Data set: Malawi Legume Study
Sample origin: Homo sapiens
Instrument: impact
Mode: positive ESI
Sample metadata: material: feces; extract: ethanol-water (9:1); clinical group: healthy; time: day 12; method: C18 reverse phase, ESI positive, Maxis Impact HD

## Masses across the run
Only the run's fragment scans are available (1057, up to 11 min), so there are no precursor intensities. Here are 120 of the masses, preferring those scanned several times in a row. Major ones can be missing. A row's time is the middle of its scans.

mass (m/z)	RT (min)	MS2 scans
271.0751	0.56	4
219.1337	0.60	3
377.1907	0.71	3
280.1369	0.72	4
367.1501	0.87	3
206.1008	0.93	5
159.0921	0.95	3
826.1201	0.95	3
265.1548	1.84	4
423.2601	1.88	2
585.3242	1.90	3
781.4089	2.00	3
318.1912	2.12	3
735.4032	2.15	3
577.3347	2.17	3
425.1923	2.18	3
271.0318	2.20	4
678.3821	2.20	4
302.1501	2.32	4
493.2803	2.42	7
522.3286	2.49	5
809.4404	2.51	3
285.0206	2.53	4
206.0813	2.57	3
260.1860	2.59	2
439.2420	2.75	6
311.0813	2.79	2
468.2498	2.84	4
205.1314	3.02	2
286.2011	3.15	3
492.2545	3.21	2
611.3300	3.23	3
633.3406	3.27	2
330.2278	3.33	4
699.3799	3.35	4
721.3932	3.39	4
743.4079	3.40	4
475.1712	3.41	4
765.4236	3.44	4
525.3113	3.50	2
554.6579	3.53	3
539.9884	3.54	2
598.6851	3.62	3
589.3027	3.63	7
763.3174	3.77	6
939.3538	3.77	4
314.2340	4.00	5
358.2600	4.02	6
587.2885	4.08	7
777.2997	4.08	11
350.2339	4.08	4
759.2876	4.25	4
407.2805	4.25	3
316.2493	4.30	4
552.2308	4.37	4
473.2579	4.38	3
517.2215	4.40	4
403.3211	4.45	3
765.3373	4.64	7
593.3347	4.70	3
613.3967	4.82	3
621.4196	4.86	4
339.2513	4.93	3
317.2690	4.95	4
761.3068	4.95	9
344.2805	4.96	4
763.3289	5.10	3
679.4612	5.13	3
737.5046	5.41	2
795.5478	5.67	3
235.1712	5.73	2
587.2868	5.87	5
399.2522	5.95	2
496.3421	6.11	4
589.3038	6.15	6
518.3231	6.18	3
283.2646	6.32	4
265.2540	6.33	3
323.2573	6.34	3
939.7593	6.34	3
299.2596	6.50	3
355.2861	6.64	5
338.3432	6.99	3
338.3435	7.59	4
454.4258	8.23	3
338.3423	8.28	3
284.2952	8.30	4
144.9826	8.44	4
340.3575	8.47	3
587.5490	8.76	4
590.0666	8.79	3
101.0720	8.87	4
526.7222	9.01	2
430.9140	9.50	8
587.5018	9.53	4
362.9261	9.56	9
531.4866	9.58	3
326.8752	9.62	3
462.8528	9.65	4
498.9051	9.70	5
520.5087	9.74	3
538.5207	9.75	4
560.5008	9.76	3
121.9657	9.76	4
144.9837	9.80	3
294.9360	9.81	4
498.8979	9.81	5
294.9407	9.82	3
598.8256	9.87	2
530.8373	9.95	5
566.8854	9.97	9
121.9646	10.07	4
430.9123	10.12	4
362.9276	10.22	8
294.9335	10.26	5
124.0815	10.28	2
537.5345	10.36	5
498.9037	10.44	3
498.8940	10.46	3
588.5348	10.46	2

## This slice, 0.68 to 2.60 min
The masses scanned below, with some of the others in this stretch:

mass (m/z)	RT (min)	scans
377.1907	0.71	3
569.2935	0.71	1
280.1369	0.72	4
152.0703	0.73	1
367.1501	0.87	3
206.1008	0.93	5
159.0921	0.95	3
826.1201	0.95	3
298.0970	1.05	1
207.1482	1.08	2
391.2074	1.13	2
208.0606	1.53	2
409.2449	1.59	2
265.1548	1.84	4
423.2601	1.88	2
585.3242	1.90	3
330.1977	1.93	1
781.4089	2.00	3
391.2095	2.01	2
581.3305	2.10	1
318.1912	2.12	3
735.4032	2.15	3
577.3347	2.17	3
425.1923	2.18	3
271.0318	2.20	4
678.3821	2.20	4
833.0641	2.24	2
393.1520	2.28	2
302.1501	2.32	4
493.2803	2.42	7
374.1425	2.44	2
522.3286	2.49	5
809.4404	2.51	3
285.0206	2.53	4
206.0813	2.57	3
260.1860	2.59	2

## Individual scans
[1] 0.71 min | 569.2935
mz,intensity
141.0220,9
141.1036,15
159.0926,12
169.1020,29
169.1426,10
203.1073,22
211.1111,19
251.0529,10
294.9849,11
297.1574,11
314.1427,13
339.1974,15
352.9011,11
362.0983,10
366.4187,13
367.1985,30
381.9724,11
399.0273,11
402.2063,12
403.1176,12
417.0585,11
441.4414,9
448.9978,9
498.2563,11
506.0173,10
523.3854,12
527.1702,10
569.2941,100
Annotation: Low-mass fragments fit 169.1020 C13H13+, 141.1036 C7H13N2O+.

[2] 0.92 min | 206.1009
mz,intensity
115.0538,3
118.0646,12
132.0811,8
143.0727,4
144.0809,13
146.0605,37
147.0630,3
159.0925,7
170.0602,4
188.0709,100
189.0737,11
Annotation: Low-mass fragments fit 144.0809 C10H10N+, 132.0811 C9H10N+.

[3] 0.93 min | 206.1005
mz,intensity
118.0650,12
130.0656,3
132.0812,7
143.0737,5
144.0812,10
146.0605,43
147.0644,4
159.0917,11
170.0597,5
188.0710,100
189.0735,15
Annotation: Low-mass fragments fit 144.0812 C10H10N+, 132.0812 C9H10N+, 118.0650 C8H8N+.

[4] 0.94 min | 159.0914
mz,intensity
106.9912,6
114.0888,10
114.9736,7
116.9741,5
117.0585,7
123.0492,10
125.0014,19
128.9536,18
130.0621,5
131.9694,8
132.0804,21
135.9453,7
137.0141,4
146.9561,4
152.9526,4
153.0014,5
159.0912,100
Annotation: Likely formula C10H10N2 ([M+H]+, ion C10H11N2+).

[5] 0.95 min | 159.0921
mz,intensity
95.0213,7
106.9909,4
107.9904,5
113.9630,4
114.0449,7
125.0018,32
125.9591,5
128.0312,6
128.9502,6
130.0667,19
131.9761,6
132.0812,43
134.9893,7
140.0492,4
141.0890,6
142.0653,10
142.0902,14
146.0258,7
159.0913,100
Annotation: Likely formula C10H10N2 ([M+H]+, ion C10H11N2+).

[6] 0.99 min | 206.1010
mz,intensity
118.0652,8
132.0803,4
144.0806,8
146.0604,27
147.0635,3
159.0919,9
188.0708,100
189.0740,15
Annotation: Low-mass fragments fit 144.0806 C10H10N+, 118.0652 C8H8N+.

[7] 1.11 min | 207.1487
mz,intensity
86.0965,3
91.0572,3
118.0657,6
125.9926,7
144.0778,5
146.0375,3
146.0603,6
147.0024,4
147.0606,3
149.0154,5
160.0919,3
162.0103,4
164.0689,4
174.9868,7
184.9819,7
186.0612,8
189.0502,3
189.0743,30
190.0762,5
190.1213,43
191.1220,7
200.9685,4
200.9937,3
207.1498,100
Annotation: Tentative composition C12H19N2O+.

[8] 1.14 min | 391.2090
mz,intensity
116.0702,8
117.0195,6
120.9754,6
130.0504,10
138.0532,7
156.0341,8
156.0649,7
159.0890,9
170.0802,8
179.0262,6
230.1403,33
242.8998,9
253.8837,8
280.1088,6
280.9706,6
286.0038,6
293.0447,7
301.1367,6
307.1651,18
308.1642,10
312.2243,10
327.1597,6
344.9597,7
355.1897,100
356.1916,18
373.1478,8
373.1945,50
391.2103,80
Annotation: Tentative composition C20H32NaO6+.

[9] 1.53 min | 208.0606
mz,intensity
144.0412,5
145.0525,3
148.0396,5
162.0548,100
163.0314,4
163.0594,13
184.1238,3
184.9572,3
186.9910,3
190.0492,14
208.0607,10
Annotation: Likely formula C10H9NO4 ([M+H]+, ion C10H10NO4+). This scan alone may not settle the call. Estimated probability 0.91.
Peak assignments:
  208.0607: precursor
  190.0492: C10H8NO3+ (H2O lost)
  162.0548: C9H8NO2+ (CH2O2 lost)
  148.0396: C8H6NO2+ (C2H4O2 lost)

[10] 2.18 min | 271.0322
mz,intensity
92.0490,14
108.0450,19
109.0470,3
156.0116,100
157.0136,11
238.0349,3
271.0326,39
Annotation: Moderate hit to sulfamethizole, Cc1nnc(NS(=O)(=O)c2ccc(N)cc2)s1; C9H10N4O2S2 as [M+H]+. The formula is firmer than the structure. (Benzene and substituted derivatives).
Peak assignments:
  271.0326: precursor
  156.0116: C6H6NO2S+
  108.0450: C6H6NO+
  92.0490: C6H6N+

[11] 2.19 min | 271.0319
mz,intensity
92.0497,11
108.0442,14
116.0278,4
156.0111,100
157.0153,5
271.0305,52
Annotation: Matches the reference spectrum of sulfamethizole. Formula C9H10N4O2S2, ion [M+H]+, structure Cc1nnc(NS(=O)(=O)c2ccc(N)cc2)s1. (Benzenoids > Benzene and substituted derivatives).
Peak assignments:
  271.0305: precursor
  156.0111: C6H6NO2S+ from *S(=O)(=O)c1ccc(N)cc1
  116.0278: C3H6N3S+
  108.0442: C6H6NO+
  92.0497: C6H6N+ from *c1ccc(N)cc1

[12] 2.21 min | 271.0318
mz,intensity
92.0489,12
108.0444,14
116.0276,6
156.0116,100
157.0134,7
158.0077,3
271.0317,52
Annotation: Putatively sulfamethizole (C9H10N4O2S2, [M+H]+): n1nc(NS(=O)(=O)c2ccc(N)cc2)sc1C. Compound class: Benzenoids / Benzene and substituted derivatives.
Peak assignments:
  271.0317: precursor
  156.0116: C6H6NO2S+ from *S(=O)(=O)c1ccc(N)cc1
  116.0276: C3H6N3S+
  108.0444: C6H6NO+
  92.0489: C6H6N+ from *c1ccc(N)cc1

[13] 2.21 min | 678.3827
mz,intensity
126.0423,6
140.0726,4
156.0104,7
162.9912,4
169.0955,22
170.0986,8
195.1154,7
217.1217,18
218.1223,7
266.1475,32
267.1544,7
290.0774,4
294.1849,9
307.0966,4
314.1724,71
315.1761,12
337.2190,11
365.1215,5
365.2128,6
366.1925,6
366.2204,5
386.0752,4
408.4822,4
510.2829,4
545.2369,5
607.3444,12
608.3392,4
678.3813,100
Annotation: Likely formula C32H51N7O9 ([M+H]+, ion C32H52N7O9+). Estimated probability 0.92. Likely class: Polypeptides.
Candidates for C32H51N7O9 [M+H]+, with the chance of each:
  CC(N)C(=O)N1CCCC1C(=O)N1CCCC1C(=O)NC(C(=O)N1CCCC1C(=O)N1CCCC1C(=O)NC(C(=O)O)C(C)O)C(C)C (in silico): 0.20
  something else: 0.80
Peak assignments:
  678.3813: precursor
  608.3392: C28H46N7O8+ (C4H6O lost)
  607.3444: C29H47N6O8+ (C3H5NO lost)
  294.1849: C20H24NO+
  217.1217: C14H17O2+
  195.1154: C15H15+

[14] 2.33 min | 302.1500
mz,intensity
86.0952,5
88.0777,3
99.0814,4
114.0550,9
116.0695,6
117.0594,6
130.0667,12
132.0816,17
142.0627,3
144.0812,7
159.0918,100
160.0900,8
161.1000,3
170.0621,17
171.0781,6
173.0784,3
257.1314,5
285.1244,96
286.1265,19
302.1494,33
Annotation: Level 3: C16H19N3O3 | [M+H]+ | trp-pro or isomer | NC(Cc1c[nH]c2ccccc12)C(=O)N1CCCC1C(=O)O. Compound class: Carboxylic acids and derivatives.
Peak assignments:
  302.1494: precursor
  285.1244: C16H17N2O3+ (NH3 lost)
  159.0918: C10H11N2+
  144.0812: C10H10N+
  132.0816: C9H10N+

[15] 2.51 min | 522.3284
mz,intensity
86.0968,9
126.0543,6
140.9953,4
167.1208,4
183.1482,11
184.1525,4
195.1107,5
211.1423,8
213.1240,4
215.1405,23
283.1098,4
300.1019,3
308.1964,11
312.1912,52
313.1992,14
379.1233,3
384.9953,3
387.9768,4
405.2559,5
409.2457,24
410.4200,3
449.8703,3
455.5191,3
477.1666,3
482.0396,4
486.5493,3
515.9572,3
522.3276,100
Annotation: Likely formula C26H43N5O6 ([M+H]+, ion C26H44N5O6+). Estimated probability 0.94. Likely class: Polypeptides.
Candidates for C26H43N5O6 [M+H]+, with the chance of each:
  CCC(C)C(N)C(=O)N1CCCC1C(=O)N1CCCC1C(=O)N1CCCC1C(=O)NC(C(=O)O)C(C)C (in silico): 0.08
  CC(C)CC(N)C(=O)N1CCCC1C(=O)N1CCCC1C(=O)N1CCCC1C(=O)NC(C(=O)O)C(C)C (in silico): 0.08
  something else: 0.84
Peak assignments:
  522.3276: precursor
  312.1912: C15H26N3O4+
  308.1964: C16H26N3O3+
  215.1405: C10H19N2O3+
  213.1240: C10H17N2O3+
  126.0543: C6H8NO2+
  86.0968: C5H12N+

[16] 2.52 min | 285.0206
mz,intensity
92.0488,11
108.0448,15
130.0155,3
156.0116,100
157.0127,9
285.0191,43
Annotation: [M+H]+, C10H9ClN4O2S, Nc1ccc(S(=O)(=O)Nc2ccc(Cl)nn2)cc1, Sulfachloropyridazine [level 2] Could also be Sulfaclozine (Nc1ccc(S(=O)(=O)Nc2cncc(Cl)n2)cc1). (Benzenoids / Benzene and substituted derivatives).
Peak assignments:
  285.0191: precursor
  156.0116: C6H6NO2S+
  130.0155: C4H5ClN3+
  108.0448: C6H6NO+
  92.0488: C6H6N+

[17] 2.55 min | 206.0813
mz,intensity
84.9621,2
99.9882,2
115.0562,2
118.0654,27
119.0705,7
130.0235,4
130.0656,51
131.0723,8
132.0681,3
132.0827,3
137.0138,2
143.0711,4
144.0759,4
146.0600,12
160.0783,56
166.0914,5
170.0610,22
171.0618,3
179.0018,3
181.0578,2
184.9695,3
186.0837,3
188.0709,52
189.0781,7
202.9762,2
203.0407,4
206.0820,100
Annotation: Indolelactic acid, C11H11NO3, [M+H]+, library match (level 2). SMILES O=C(O)C(O)Cc1c[nH]c2ccccc12. Class: Indoles and derivatives.
Peak assignments:
  206.0820: precursor
  188.0709: C11H10NO2+ (H2O lost)
  170.0610: C11H8NO+ (2 H2O lost)
  146.0600: C9H8NO+ (C2H4O2 lost)
  130.0656: C9H8N+ indolylmethyl (quinolinium)
  118.0654: C8H8N+ from *c1c[nH]c2ccccc12

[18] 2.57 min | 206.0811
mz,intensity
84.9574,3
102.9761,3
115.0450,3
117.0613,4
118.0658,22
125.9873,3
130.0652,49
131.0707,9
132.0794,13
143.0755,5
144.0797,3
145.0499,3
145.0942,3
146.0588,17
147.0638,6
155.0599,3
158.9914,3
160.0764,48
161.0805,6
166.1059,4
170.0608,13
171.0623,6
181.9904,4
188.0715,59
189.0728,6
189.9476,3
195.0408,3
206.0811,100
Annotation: Putatively Indolelactic acid (C11H11NO3, [M+H]+): O=C(O)C(O)Cc1c[nH]c2ccccc12. Belongs to Indoles and derivatives.
Peak assignments:
  206.0811: precursor
  188.0715: C11H10NO2+ (H2O lost)
  170.0608: C11H8NO+ (2 H2O lost)
  160.0764: C10H10NO+ (CH2O2 lost)
  130.0652: C9H8N+ indolylmethyl (quinolinium)
  118.0658: C8H8N+ from *c1c[nH]c2ccccc12

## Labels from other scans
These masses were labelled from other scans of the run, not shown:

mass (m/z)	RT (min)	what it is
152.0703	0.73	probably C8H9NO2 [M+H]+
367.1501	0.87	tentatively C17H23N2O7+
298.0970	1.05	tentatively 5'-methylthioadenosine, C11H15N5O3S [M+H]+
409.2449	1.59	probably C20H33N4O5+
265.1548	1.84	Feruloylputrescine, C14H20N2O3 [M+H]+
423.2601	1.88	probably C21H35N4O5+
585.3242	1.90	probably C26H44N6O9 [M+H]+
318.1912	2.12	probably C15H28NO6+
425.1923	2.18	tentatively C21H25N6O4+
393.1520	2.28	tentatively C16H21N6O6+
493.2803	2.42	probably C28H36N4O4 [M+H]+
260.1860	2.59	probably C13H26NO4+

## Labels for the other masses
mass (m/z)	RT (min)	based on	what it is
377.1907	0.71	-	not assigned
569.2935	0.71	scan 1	not assigned
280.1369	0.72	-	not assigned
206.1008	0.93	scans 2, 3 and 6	not assigned
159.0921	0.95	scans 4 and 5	probably C10H10N2 [M+H]+
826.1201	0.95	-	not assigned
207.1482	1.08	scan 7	tentatively C12H19N2O+
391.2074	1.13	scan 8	tentatively C20H32NaO6+
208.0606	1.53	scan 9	probably C10H9NO4 [M+H]+
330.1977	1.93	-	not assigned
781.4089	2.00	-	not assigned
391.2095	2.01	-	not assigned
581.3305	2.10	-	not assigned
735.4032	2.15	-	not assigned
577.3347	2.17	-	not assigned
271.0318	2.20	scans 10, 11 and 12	putatively sulfamethizole, C9H10N4O2S2 [M+H]+, often an added standard
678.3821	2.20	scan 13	probably C32H51N7O9 [M+H]+
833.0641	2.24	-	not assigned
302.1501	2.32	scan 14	tentatively trp-pro or an isomer, C16H19N3O3 [M+H]+
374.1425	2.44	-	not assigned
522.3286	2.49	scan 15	probably C26H43N5O6 [M+H]+
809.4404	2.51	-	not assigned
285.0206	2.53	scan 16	putatively Sulfachloropyridazine or an isomer, C10H9ClN4O2S [M+H]+, often an added standard
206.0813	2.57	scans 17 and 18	putatively Indolelactic acid, C11H11NO3 [M+H]+